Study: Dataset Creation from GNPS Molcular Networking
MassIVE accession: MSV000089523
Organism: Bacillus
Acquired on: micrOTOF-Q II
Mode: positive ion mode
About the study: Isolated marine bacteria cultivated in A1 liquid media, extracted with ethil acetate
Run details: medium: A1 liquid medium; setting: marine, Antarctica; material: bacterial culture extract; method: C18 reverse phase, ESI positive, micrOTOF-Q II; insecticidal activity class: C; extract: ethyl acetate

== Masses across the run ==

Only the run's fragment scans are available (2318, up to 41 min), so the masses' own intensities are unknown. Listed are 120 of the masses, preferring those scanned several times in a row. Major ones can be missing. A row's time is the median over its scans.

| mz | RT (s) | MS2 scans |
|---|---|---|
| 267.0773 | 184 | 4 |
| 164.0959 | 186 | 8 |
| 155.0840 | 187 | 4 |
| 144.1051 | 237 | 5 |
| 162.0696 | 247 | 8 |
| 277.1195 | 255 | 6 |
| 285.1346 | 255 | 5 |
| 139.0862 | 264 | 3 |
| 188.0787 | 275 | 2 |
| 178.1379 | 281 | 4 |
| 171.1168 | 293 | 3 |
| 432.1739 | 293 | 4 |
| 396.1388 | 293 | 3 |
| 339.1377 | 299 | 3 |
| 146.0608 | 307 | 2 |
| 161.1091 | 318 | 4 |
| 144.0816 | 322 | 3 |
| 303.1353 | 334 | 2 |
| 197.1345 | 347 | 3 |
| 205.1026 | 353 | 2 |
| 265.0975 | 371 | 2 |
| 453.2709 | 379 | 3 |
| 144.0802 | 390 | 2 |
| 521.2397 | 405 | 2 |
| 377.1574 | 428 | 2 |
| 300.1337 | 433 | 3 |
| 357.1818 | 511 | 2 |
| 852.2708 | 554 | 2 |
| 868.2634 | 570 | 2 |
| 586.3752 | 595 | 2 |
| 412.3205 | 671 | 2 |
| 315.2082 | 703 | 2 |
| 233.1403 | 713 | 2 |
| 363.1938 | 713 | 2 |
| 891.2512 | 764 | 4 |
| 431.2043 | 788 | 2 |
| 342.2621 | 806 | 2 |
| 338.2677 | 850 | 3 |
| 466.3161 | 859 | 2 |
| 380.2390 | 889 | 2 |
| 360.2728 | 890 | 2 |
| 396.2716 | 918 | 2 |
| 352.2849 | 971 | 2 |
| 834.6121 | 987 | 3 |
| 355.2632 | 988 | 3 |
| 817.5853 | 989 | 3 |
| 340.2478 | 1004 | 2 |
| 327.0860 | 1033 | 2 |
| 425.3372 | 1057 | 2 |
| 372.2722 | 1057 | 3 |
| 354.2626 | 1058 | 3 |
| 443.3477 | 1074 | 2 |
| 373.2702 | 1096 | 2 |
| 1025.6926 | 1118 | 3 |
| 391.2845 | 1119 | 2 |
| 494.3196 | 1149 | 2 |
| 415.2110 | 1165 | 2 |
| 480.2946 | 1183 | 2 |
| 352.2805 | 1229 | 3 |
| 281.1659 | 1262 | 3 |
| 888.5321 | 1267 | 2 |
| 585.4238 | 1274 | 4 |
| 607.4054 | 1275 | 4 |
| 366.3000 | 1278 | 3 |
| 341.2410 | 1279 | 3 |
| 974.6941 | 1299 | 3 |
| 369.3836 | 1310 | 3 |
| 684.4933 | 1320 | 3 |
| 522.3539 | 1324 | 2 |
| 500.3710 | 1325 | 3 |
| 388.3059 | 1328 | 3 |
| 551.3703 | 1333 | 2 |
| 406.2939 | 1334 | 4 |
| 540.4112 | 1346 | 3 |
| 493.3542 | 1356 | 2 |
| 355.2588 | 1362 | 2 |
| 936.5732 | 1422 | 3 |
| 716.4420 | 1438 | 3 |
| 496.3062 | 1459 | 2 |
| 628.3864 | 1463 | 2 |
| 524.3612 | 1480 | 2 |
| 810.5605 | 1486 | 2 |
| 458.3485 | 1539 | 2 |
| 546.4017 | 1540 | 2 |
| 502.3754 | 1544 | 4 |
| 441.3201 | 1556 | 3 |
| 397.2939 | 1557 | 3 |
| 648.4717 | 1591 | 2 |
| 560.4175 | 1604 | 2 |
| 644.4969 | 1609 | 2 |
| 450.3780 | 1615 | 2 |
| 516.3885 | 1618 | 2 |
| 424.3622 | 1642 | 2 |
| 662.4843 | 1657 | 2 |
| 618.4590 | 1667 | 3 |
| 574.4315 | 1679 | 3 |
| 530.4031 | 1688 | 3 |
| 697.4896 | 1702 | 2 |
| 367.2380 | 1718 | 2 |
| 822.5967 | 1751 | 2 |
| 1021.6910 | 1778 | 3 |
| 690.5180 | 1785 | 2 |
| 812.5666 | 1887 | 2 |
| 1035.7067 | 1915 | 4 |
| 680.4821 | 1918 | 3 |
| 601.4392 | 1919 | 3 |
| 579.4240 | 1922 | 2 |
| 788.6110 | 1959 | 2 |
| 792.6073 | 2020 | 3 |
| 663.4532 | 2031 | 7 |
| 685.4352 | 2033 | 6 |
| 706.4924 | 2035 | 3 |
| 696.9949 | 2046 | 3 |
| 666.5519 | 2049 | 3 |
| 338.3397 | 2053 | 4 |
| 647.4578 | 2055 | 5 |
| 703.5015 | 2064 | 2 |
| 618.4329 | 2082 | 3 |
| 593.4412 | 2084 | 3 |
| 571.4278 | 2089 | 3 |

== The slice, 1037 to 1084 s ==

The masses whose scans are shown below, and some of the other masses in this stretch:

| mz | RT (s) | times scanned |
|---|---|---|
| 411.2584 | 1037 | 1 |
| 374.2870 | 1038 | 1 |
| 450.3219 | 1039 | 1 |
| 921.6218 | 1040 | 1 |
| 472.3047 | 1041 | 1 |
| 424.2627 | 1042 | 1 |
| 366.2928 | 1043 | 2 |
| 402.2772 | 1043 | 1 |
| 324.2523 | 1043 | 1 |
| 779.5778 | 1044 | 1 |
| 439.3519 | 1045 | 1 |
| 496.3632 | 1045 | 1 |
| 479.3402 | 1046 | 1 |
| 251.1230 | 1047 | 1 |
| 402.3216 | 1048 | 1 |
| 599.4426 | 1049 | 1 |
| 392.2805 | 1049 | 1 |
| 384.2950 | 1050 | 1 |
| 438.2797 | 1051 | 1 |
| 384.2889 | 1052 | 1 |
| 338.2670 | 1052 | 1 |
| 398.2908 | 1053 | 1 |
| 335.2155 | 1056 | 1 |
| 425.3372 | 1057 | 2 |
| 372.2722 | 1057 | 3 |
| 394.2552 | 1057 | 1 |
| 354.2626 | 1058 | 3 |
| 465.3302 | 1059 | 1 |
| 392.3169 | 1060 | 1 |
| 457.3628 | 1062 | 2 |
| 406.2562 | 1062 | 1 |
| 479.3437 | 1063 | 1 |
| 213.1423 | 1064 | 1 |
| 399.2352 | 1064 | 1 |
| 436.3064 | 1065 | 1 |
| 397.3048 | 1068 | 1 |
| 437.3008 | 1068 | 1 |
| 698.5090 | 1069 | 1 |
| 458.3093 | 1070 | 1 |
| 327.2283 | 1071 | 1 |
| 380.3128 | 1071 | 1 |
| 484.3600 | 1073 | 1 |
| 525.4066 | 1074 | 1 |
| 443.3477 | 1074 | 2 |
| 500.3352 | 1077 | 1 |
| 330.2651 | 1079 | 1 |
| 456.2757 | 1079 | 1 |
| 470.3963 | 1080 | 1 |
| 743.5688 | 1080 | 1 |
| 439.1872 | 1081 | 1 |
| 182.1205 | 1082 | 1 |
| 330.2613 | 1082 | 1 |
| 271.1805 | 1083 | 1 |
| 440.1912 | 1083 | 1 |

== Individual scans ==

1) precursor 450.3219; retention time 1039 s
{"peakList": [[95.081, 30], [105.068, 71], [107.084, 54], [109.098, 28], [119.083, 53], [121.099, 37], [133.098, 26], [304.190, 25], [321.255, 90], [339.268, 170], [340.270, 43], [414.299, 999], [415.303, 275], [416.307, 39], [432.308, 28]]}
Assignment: [M+H]+ of C26H43NO5: Glycoursodeoxycholic acid, CC(CCC(=O)NCC(=O)O)C1CCC2C3C(O)CC4CC(O)CCC4(C)C3CCC12C, or an isomer much like it. Likely class: Steroids and steroid derivatives.
Peak assignments:
414.299: C26H40NO3+ loss of 2 H2O
339.268: C24H35O+
321.255: C24H33+
107.084: C8H11+
105.068: C8H9+

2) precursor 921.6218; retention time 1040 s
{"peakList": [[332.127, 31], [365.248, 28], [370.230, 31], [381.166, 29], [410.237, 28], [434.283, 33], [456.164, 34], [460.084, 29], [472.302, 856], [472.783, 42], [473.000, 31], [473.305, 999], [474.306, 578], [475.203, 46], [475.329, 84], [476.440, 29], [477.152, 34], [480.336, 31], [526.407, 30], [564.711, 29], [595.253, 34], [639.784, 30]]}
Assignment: Comes out with scan 1, and together they fit one molecule, C26H43NO5, as [M+H]+ there and [2M+Na]+ here. So this ion is probably C52H86N2NaO10+.

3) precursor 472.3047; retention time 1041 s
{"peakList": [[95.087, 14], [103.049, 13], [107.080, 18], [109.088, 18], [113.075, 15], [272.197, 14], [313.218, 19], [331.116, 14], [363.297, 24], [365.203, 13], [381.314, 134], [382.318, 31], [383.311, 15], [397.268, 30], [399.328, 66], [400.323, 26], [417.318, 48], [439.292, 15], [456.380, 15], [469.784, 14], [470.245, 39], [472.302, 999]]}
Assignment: Appears at about the same time as scan 1, and together they fit one molecule, C26H43NO5, as [M+H]+ there and [M+Na]+ here. Going by this scan only: Tentatively glycodeoxycholic acid, CC(CCC(=O)NCC(=O)O)C1CCC2C3CCC4CC(O)CCC4(C)C3CC(O)C12C (C26H43NO5, [M+Na]+). Likely class: Steroids and steroid derivatives. Another ion of the same compound would help confirm this.
Peak assignments:
472.302: precursor
397.268: C24H38NaO3+ loss of C2H5NO2
381.314: C25H42NaO+ loss of CHNO4
313.218: C21H29O2+

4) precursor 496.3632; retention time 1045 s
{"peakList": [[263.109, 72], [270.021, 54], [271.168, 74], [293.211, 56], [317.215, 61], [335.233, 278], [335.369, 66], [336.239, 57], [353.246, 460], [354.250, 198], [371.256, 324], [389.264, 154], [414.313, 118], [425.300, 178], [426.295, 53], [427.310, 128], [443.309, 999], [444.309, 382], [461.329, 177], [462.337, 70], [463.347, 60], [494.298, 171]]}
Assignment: Ion formula probably C28H50NO6+.
Peak assignments:
461.329: C28H45O5+ loss of H2O + NH3
444.309: C27H42NO4+
443.309: C28H43O4+ loss of 2 H2O + NH3
425.300: C28H41O3+
335.369: C24H47+ loss of C4H3NO6
293.211: C18H29O3+
271.168: C18H23O2+

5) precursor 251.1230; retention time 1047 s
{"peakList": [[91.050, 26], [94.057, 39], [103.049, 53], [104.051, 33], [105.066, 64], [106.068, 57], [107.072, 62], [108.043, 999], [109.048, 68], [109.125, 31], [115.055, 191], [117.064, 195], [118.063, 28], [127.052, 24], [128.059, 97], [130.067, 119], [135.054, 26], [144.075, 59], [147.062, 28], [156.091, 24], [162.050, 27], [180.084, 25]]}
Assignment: Formula candidates: C9H19N2O6+ 0.10.

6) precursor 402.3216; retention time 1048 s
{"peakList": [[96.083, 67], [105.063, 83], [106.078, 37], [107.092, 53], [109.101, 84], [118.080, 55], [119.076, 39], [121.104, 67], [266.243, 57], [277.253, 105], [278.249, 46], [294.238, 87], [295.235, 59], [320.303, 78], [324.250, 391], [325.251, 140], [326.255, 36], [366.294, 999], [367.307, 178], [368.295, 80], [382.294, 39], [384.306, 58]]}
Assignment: Ion formula probably C22H44NO5+.
Peak assignments:
384.306: C22H42NO4+ loss of H2O
366.294: C22H40NO3+ loss of 2 H2O
324.250: C19H34NO3+
277.253: C19H33O+
109.101: C8H13+

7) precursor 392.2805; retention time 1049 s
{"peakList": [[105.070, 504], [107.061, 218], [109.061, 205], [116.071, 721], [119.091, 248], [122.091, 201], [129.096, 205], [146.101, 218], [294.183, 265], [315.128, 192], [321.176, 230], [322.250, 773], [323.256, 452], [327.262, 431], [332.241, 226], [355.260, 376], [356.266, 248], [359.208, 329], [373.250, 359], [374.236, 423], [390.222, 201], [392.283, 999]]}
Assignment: Ion formula probably C23H38NO4+. Some main peaks are unassigned, so the spectrum may be mixed.

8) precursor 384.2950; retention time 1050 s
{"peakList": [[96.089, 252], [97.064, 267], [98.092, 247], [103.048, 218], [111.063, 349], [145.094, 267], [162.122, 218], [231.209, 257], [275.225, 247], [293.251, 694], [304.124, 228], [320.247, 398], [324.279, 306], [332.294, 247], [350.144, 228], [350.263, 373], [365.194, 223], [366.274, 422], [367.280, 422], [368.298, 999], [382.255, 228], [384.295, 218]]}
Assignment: No annotation.

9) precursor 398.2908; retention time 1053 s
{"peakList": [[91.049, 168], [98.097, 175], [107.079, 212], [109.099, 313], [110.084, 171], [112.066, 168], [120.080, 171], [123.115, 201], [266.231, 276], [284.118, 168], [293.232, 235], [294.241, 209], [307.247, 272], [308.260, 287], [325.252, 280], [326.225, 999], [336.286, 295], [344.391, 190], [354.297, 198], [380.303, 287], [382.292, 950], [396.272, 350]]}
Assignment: Precursor loses CO2 to 354.297. By mass alone: 98.097 C6H12N+.

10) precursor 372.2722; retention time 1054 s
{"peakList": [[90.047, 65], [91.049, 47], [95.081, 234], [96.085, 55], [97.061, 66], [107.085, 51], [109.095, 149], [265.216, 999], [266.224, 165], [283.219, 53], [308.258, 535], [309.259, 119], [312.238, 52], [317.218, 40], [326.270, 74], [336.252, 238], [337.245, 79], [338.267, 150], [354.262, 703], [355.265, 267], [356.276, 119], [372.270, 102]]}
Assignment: Ion C20H38NO5+, likely [M+H]+ of C20H37NO5; structure open.
Peak assignments:
372.270: precursor
354.262: C20H36NO4+ loss of H2O
336.252: C20H34NO3+ loss of 2 H2O
326.270: C19H36NO3+ loss of CH2O2
308.258: C19H34NO2+ loss of CH2O2 + H2O
265.216: C17H29O2+ loss of C3H9NO3
107.085: C8H11+

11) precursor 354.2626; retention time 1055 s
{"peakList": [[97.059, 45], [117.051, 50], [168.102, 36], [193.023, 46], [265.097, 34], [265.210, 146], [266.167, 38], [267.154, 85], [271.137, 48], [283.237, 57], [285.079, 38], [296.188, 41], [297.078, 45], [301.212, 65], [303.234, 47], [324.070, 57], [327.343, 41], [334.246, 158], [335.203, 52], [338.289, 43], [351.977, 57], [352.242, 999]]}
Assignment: Ion formula probably C20H36NO4+. Another ion of the same compound would help confirm this. Some main peaks are unassigned, so the spectrum may be mixed.

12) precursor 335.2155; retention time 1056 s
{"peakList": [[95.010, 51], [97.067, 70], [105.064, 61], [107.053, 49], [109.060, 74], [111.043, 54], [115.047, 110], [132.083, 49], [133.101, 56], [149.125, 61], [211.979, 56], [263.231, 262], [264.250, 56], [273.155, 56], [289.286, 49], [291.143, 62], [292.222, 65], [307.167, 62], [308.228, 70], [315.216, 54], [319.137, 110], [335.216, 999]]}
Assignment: Ion formula probably C18H32NaO4+. Another ion of the same compound would help confirm this.

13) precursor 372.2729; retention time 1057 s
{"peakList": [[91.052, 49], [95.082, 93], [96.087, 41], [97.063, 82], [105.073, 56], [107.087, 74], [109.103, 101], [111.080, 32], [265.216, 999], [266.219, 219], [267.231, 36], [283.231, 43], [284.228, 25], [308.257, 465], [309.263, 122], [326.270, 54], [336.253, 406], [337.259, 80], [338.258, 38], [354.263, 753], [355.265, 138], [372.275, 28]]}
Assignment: Ion C20H38NO5+, likely [M+H]+ of C20H37NO5; structure open.
Peak assignments:
372.275: precursor
354.263: C20H36NO4+ loss of H2O
336.253: C20H34NO3+ loss of 2 H2O
326.270: C19H36NO3+ loss of CH2O2
308.257: C19H34NO2+ loss of CH2O2 + H2O
265.216: C17H29O2+ loss of C3H9NO3
109.103: C8H13+
107.087: C8H11+
97.063: C6H9O+
91.052: C7H7+

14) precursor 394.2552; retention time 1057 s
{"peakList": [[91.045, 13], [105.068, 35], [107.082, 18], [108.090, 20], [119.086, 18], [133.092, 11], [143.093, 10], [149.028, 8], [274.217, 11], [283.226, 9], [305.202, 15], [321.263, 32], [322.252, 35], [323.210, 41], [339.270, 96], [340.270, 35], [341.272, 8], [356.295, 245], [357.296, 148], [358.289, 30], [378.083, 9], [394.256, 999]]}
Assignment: Elutes with scan 10, and together they fit one molecule, C20H37NO5, as [M+H]+ there and [M+Na]+ here. So this ion is probably C20H37NNaO5+.

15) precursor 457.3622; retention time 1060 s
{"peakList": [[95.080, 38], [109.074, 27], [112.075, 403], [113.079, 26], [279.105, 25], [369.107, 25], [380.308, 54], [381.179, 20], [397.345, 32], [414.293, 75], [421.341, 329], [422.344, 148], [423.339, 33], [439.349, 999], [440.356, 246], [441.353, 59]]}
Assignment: Precursor loses H2O to 439.349, 2 H2O to 421.341. Formula candidates: C25H49N2O5+ 0.72. If right, neutral C25H48N2O5, [M+H]+. Under C25H49N2O5+: fragments: 439.349 C25H47N2O4+, 421.341 C25H45N2O3+, 112.075 C6H10NO+.

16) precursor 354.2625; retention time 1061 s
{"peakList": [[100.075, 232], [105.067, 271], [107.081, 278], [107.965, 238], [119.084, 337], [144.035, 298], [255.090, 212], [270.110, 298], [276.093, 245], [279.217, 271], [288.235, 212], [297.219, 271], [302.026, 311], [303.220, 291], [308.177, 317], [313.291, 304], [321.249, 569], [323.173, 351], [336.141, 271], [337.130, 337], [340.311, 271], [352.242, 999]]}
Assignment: Ion formula probably C20H36NO4+. Another ion of the same compound would help confirm this. Some main peaks are unassigned, so the spectrum may be mixed.

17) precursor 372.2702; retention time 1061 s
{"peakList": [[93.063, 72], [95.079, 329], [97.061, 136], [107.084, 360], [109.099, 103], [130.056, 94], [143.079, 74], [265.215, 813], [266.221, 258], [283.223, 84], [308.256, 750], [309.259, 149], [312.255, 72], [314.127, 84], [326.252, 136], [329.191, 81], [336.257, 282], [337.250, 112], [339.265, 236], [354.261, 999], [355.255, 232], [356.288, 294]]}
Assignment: Ion C20H38NO5+, likely [M+H]+ of C20H37NO5; structure open. This scan alone may not settle the call.
Peak assignments:
354.261: C20H36NO4+ loss of H2O
312.255: C18H34NO3+ loss of C2H4O2
308.256: C19H34NO2+ loss of CH2O2 + H2O
283.223: C17H31O3+ loss of C3H7NO2
265.215: C17H29O2+ loss of C3H9NO3
109.099: C8H13+
107.084: C8H11+

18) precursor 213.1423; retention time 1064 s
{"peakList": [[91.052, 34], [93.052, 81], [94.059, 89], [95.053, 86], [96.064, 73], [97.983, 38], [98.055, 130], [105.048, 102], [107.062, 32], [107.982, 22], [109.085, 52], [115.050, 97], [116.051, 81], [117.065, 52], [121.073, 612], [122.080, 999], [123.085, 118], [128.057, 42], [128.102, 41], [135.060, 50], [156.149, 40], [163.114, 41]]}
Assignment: By mass alone: 122.080 C4H12NO3+, 93.052 C3H9O3+.

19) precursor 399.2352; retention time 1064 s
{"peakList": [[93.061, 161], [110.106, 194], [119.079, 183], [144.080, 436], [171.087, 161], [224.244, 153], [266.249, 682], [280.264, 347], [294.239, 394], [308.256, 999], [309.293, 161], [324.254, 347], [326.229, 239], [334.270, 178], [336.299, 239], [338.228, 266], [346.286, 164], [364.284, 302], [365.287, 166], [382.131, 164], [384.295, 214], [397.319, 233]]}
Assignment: By mass alone: 119.079 C4H11N2O2+.

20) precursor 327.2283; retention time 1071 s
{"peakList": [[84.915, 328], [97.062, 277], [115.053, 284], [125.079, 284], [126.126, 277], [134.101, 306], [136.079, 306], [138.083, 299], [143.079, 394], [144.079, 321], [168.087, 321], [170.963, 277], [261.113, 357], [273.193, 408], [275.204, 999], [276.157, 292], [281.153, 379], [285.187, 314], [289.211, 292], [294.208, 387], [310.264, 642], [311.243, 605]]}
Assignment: Precursor loses 3 H2O to 273.193. By mass alone: 126.126 C8H16N+.

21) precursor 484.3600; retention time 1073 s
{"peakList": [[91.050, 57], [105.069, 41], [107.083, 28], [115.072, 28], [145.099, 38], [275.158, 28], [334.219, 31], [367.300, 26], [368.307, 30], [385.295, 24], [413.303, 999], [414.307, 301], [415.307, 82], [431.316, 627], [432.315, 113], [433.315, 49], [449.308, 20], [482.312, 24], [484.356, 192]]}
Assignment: Ion C27H50NO6+, likely [M+NH4]+ of C27H46O6; structure open. Likely class: Steroids and steroid derivatives.
Structure candidates for C27H46O6 [M+NH4]+, most likely first:
CC(CCC(O)C(C)C(=O)O)C1CCC2C3C(O)CC4CC(O)CCC4(C)C3CC(O)C12C (0.29)
CC(CCCC(C)(O)C(=O)O)C1CCC2C3C(O)CC4CC(O)CCC4(C)C3CC(O)C12C (0.09)
CC(CC(O)CC(C)C1CCC2C3C(O)CC4CC(O)CCC4(C)C3CC(O)C12C)C(=O)O (0.08)
CC(CCCC(C)C1CCC2C3C(O)C(O)C4CC(O)CCC4(C)C3CC(O)C12C)C(=O)O (0.07)
CC(CCCC(CO)C(=O)O)C1CCC2C3C(O)CC4CC(O)CCC4(C)C3CC(O)C12C (0.05)
other (0.42)
Peak assignments:
484.356: precursor
431.316: C27H43O4+ loss of 2 H2O + NH3
413.303: C27H41O3+
105.069: C8H9+

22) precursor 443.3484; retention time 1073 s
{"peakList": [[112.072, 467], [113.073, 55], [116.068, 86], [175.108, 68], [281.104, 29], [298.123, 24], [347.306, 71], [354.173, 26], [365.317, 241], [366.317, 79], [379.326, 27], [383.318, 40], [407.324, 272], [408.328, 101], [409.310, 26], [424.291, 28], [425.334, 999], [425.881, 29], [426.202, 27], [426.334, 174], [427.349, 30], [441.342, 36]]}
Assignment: Ion C24H47N2O5+, likely [M+H]+ of C24H46N2O5; structure open.
Peak assignments:
425.334: C24H45N2O4+ loss of H2O
407.324: C24H43N2O3+ loss of 2 H2O
383.318: C23H43O4+ loss of CH4N2O
365.317: C22H41N2O2+ loss of C2H6O3
347.306: C22H39N2O+
175.108: C7H15N2O3+

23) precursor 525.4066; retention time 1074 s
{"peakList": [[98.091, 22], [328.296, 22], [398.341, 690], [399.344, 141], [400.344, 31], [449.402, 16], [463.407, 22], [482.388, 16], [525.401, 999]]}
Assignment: Formula candidates: C33H53N2O3+ 0.19.

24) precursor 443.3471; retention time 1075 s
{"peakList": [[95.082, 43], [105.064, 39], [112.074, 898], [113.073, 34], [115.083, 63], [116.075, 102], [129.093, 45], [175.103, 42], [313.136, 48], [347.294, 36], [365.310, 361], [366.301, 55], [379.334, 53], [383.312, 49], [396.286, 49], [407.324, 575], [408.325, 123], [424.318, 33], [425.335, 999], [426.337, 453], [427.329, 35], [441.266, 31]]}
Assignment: Ion C24H47N2O5+, likely [M+H]+ of C24H46N2O5; structure open.
Peak assignments:
425.335: C24H45N2O4+ loss of H2O
407.324: C24H43N2O3+ loss of 2 H2O
383.312: C23H43O4+ loss of CH4N2O
379.334: C23H43N2O2+ loss of CH2O2 + H2O
366.301: C22H40NO3+ loss of C2H7NO2
365.310: C22H41N2O2+ loss of C2H6O3
112.074: C6H10NO+

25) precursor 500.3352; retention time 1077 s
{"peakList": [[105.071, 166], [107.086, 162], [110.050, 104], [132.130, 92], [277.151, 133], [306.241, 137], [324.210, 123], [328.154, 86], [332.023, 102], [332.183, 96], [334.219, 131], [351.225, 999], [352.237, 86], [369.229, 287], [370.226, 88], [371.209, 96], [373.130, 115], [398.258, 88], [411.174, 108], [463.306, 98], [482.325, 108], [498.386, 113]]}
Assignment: Precursor loses H2O to 482.325. By mass alone: 107.086 C8H11+. Formula candidates: C23H51NO8P+ 0.28.

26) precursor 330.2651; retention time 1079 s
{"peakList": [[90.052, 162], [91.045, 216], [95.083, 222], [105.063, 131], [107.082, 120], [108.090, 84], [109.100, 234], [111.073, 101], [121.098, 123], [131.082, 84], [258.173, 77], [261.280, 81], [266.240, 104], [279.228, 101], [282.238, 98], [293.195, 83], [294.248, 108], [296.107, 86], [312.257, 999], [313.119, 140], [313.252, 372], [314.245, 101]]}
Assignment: Ion formula probably C18H36NO4+.

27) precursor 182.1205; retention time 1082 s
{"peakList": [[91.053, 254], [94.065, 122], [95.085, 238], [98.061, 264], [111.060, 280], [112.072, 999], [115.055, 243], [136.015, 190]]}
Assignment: By mass alone: 98.061 C5H8NO+.

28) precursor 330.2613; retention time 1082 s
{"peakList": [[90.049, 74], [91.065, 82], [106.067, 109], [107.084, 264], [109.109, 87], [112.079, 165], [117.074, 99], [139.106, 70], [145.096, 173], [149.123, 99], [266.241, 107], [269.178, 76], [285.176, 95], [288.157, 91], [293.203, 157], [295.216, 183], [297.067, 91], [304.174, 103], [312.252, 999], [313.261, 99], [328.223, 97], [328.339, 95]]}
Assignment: Ion formula probably C18H36NO4+. This scan alone may not settle the call.
Peak assignments:
312.252: C18H34NO3+ loss of H2O
107.084: C8H11+

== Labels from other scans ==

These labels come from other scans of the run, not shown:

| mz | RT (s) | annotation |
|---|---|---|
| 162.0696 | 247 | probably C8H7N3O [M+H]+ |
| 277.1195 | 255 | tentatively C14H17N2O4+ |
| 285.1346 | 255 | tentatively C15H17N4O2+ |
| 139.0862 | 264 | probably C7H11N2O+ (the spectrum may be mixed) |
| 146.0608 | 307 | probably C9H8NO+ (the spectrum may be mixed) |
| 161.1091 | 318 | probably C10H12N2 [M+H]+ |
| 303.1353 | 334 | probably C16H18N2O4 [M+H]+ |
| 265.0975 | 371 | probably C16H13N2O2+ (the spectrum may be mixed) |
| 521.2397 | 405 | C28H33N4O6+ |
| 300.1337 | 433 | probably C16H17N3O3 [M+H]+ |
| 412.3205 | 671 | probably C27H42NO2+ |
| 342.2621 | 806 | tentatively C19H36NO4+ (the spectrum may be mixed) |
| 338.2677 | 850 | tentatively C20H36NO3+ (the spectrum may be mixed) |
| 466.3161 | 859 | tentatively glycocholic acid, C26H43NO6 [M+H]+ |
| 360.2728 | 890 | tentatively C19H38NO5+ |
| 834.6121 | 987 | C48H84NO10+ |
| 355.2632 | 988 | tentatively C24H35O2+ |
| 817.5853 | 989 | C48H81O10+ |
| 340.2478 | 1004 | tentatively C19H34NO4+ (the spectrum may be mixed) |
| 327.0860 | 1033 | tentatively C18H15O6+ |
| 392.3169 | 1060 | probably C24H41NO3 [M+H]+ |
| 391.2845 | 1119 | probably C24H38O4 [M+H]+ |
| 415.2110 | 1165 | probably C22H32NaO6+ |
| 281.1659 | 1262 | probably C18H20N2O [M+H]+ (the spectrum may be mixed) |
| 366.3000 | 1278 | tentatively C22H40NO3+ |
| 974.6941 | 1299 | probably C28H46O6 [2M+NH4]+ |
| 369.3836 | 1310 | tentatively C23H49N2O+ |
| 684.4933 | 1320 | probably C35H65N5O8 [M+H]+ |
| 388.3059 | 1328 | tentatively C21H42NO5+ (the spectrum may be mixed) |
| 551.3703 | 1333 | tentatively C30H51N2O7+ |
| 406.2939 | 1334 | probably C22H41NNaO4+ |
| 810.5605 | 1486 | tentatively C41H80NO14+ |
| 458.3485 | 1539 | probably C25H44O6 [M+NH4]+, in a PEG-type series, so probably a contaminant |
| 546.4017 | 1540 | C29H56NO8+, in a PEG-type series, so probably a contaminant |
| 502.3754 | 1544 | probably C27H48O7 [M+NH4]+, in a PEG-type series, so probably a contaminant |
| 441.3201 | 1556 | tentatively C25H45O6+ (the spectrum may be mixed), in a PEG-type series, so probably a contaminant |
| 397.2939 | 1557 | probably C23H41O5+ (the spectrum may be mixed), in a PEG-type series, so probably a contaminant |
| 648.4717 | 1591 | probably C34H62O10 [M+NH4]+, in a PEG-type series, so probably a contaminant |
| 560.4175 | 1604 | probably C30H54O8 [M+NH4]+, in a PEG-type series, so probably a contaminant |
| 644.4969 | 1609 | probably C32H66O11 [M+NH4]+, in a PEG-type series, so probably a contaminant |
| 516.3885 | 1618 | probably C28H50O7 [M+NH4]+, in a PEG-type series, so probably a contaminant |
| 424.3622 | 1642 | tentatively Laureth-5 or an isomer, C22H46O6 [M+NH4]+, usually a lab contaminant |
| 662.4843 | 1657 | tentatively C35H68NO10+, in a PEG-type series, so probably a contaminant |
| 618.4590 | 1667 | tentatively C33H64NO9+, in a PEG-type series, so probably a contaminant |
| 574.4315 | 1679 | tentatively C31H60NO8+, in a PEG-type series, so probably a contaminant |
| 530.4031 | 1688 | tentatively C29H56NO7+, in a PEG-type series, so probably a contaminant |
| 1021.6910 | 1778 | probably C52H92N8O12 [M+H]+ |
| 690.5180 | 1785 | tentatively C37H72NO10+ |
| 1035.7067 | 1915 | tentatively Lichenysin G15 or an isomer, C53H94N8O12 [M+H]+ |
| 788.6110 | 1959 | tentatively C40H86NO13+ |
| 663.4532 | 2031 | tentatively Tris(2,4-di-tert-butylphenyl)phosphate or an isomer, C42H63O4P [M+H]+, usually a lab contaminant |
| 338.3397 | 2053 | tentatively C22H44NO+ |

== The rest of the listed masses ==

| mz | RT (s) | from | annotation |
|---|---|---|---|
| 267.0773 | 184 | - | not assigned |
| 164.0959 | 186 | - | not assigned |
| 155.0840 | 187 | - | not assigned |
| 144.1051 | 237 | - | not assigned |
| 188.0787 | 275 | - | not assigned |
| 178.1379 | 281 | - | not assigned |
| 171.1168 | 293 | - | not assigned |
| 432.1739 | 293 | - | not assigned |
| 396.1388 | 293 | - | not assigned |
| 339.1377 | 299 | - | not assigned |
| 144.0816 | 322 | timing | probably [M+H-NH3]+ of the molecule that gives 161.1091 (C10H12N2) |
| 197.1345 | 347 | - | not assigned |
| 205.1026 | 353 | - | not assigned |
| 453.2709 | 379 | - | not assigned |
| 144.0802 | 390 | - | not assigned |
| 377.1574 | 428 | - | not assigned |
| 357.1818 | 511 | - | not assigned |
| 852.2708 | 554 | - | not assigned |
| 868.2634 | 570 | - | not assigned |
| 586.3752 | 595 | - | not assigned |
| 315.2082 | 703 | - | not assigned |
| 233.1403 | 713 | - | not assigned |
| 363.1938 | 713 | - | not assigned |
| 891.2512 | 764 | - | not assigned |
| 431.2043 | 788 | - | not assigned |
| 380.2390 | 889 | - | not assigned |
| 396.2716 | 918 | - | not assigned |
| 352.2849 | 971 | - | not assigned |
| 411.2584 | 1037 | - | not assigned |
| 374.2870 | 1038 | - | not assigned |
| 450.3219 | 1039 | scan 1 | Glycoursodeoxycholic acid or an isomer, C26H43NO5 [M+H]+ |
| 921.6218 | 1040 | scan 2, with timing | probably [2M+Na]+ of the molecule that gives 450.3219 (Glycoursodeoxycholic acid or an isomer) |
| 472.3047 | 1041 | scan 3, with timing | tentatively glycodeoxycholic acid, C26H43NO5 [M+Na]+, though it may just be [M+Na]+ of the molecule that gives 450.3219 (Glycoursodeoxycholic acid or an isomer) |
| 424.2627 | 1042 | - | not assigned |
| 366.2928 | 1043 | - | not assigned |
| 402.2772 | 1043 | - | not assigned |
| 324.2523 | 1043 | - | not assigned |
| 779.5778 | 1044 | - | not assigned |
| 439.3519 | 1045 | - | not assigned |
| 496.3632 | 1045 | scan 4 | tentatively C28H50NO6+ |
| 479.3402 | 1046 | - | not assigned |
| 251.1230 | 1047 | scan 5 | not assigned |
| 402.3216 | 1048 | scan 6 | tentatively C22H44NO5+ |
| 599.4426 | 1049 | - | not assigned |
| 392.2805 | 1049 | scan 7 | tentatively C23H38NO4+ (the spectrum may be mixed) |
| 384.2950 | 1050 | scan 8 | not assigned |
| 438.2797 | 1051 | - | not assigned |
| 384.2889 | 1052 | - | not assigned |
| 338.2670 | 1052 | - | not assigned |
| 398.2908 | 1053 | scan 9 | not assigned |
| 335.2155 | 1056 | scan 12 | tentatively C18H32NaO4+ |
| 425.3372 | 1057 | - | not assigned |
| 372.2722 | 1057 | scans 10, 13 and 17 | probably C20H37NO5 [M+H]+ |
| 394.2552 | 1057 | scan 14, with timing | probably [M+Na]+ of the molecule that gives 372.2722 (C20H37NO5) |
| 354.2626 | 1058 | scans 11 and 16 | tentatively C20H36NO4+ (the spectrum may be mixed) |
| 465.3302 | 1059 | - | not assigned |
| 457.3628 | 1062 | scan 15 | not assigned |
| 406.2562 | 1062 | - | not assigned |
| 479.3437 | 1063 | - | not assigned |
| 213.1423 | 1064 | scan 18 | not assigned |
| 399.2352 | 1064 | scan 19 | not assigned |
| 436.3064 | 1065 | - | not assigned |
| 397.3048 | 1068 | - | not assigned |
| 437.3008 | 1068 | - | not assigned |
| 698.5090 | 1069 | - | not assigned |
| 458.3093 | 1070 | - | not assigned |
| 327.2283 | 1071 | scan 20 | not assigned |
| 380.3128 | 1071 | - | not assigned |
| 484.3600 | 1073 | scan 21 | probably C27H46O6 [M+NH4]+ |
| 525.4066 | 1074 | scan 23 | not assigned |
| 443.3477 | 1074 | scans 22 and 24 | probably C24H46N2O5 [M+H]+ |
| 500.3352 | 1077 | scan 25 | not assigned |
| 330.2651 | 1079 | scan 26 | tentatively C18H36NO4+ |
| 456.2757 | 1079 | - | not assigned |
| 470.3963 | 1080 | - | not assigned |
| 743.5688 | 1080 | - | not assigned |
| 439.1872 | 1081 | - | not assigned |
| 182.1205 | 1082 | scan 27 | not assigned |
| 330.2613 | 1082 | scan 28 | tentatively C18H36NO4+ |
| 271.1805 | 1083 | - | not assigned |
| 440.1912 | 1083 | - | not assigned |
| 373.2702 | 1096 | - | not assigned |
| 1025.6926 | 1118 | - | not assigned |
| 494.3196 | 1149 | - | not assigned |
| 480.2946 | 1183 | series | probably an ethoxylated polymer, in a series 44.026 Da apart in neutral mass |
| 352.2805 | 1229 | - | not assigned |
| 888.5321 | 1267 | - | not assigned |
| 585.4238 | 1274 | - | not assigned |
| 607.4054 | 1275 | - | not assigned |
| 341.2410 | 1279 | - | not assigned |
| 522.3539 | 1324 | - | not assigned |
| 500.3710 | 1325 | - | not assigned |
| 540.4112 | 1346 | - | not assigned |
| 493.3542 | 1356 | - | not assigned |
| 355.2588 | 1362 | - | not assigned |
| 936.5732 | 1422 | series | probably an ethoxylated polymer, in a series 44.026 Da apart in neutral mass |
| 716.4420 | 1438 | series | probably an ethoxylated polymer, in a series 44.026 Da apart in neutral mass |
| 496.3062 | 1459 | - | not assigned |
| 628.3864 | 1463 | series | probably an ethoxylated polymer, in a series 44.026 Da apart in neutral mass |
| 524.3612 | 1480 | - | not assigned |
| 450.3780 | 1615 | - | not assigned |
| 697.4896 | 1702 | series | probably an ethoxylated polymer, in a series 44.026 Da apart in neutral mass |
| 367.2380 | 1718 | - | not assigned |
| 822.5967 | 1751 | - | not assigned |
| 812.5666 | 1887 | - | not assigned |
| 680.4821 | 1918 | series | probably an ethoxylated polymer, in a series 44.026 Da apart in neutral mass |
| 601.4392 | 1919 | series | probably an ethoxylated polymer, in a series 44.026 Da apart in neutral mass |
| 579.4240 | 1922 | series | probably an ethoxylated polymer, in a series 44.026 Da apart in neutral mass |
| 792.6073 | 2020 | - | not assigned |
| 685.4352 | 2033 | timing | probably [M+Na]+ of the molecule that gives 663.4532 (tentatively Tris(2,4-di-tert-butylphenyl)phosphate or an isomer), usually a lab contaminant |
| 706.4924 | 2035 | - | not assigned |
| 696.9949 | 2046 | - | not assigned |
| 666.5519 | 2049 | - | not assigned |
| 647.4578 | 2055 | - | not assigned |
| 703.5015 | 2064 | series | probably an ethoxylated polymer, in a series 44.026 Da apart in neutral mass |
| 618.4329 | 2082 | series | probably an ethoxylated polymer, in a series 44.026 Da apart in neutral mass |
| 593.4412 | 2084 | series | probably an ethoxylated polymer, in a series 44.026 Da apart in neutral mass |
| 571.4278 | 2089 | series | probably an ethoxylated polymer, in a series 44.026 Da apart in neutral mass |

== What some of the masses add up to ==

- At 318 s, 2 masses probably come from one molecule, C10H12N2: 161.1091 [M+H]+ and 144.0816 [M+H-NH3]+.
- At 1039 s, 2 masses probably come from one molecule, Glycoursodeoxycholic acid or an isomer (C26H43NO5): 450.3219 [M+H]+ and 921.6218 [2M+Na]+.
- At 1057 s, 2 masses probably come from one molecule, C20H37NO5: 372.2722 [M+H]+ and 394.2552 [M+Na]+.
- At 2031 s, 2 masses probably come from one molecule, tentatively Tris(2,4-di-tert-butylphenyl)phosphate or an isomer (C42H63O4P), usually a lab contaminant: 663.4532 [M+H]+ and 685.4352 [M+Na]+.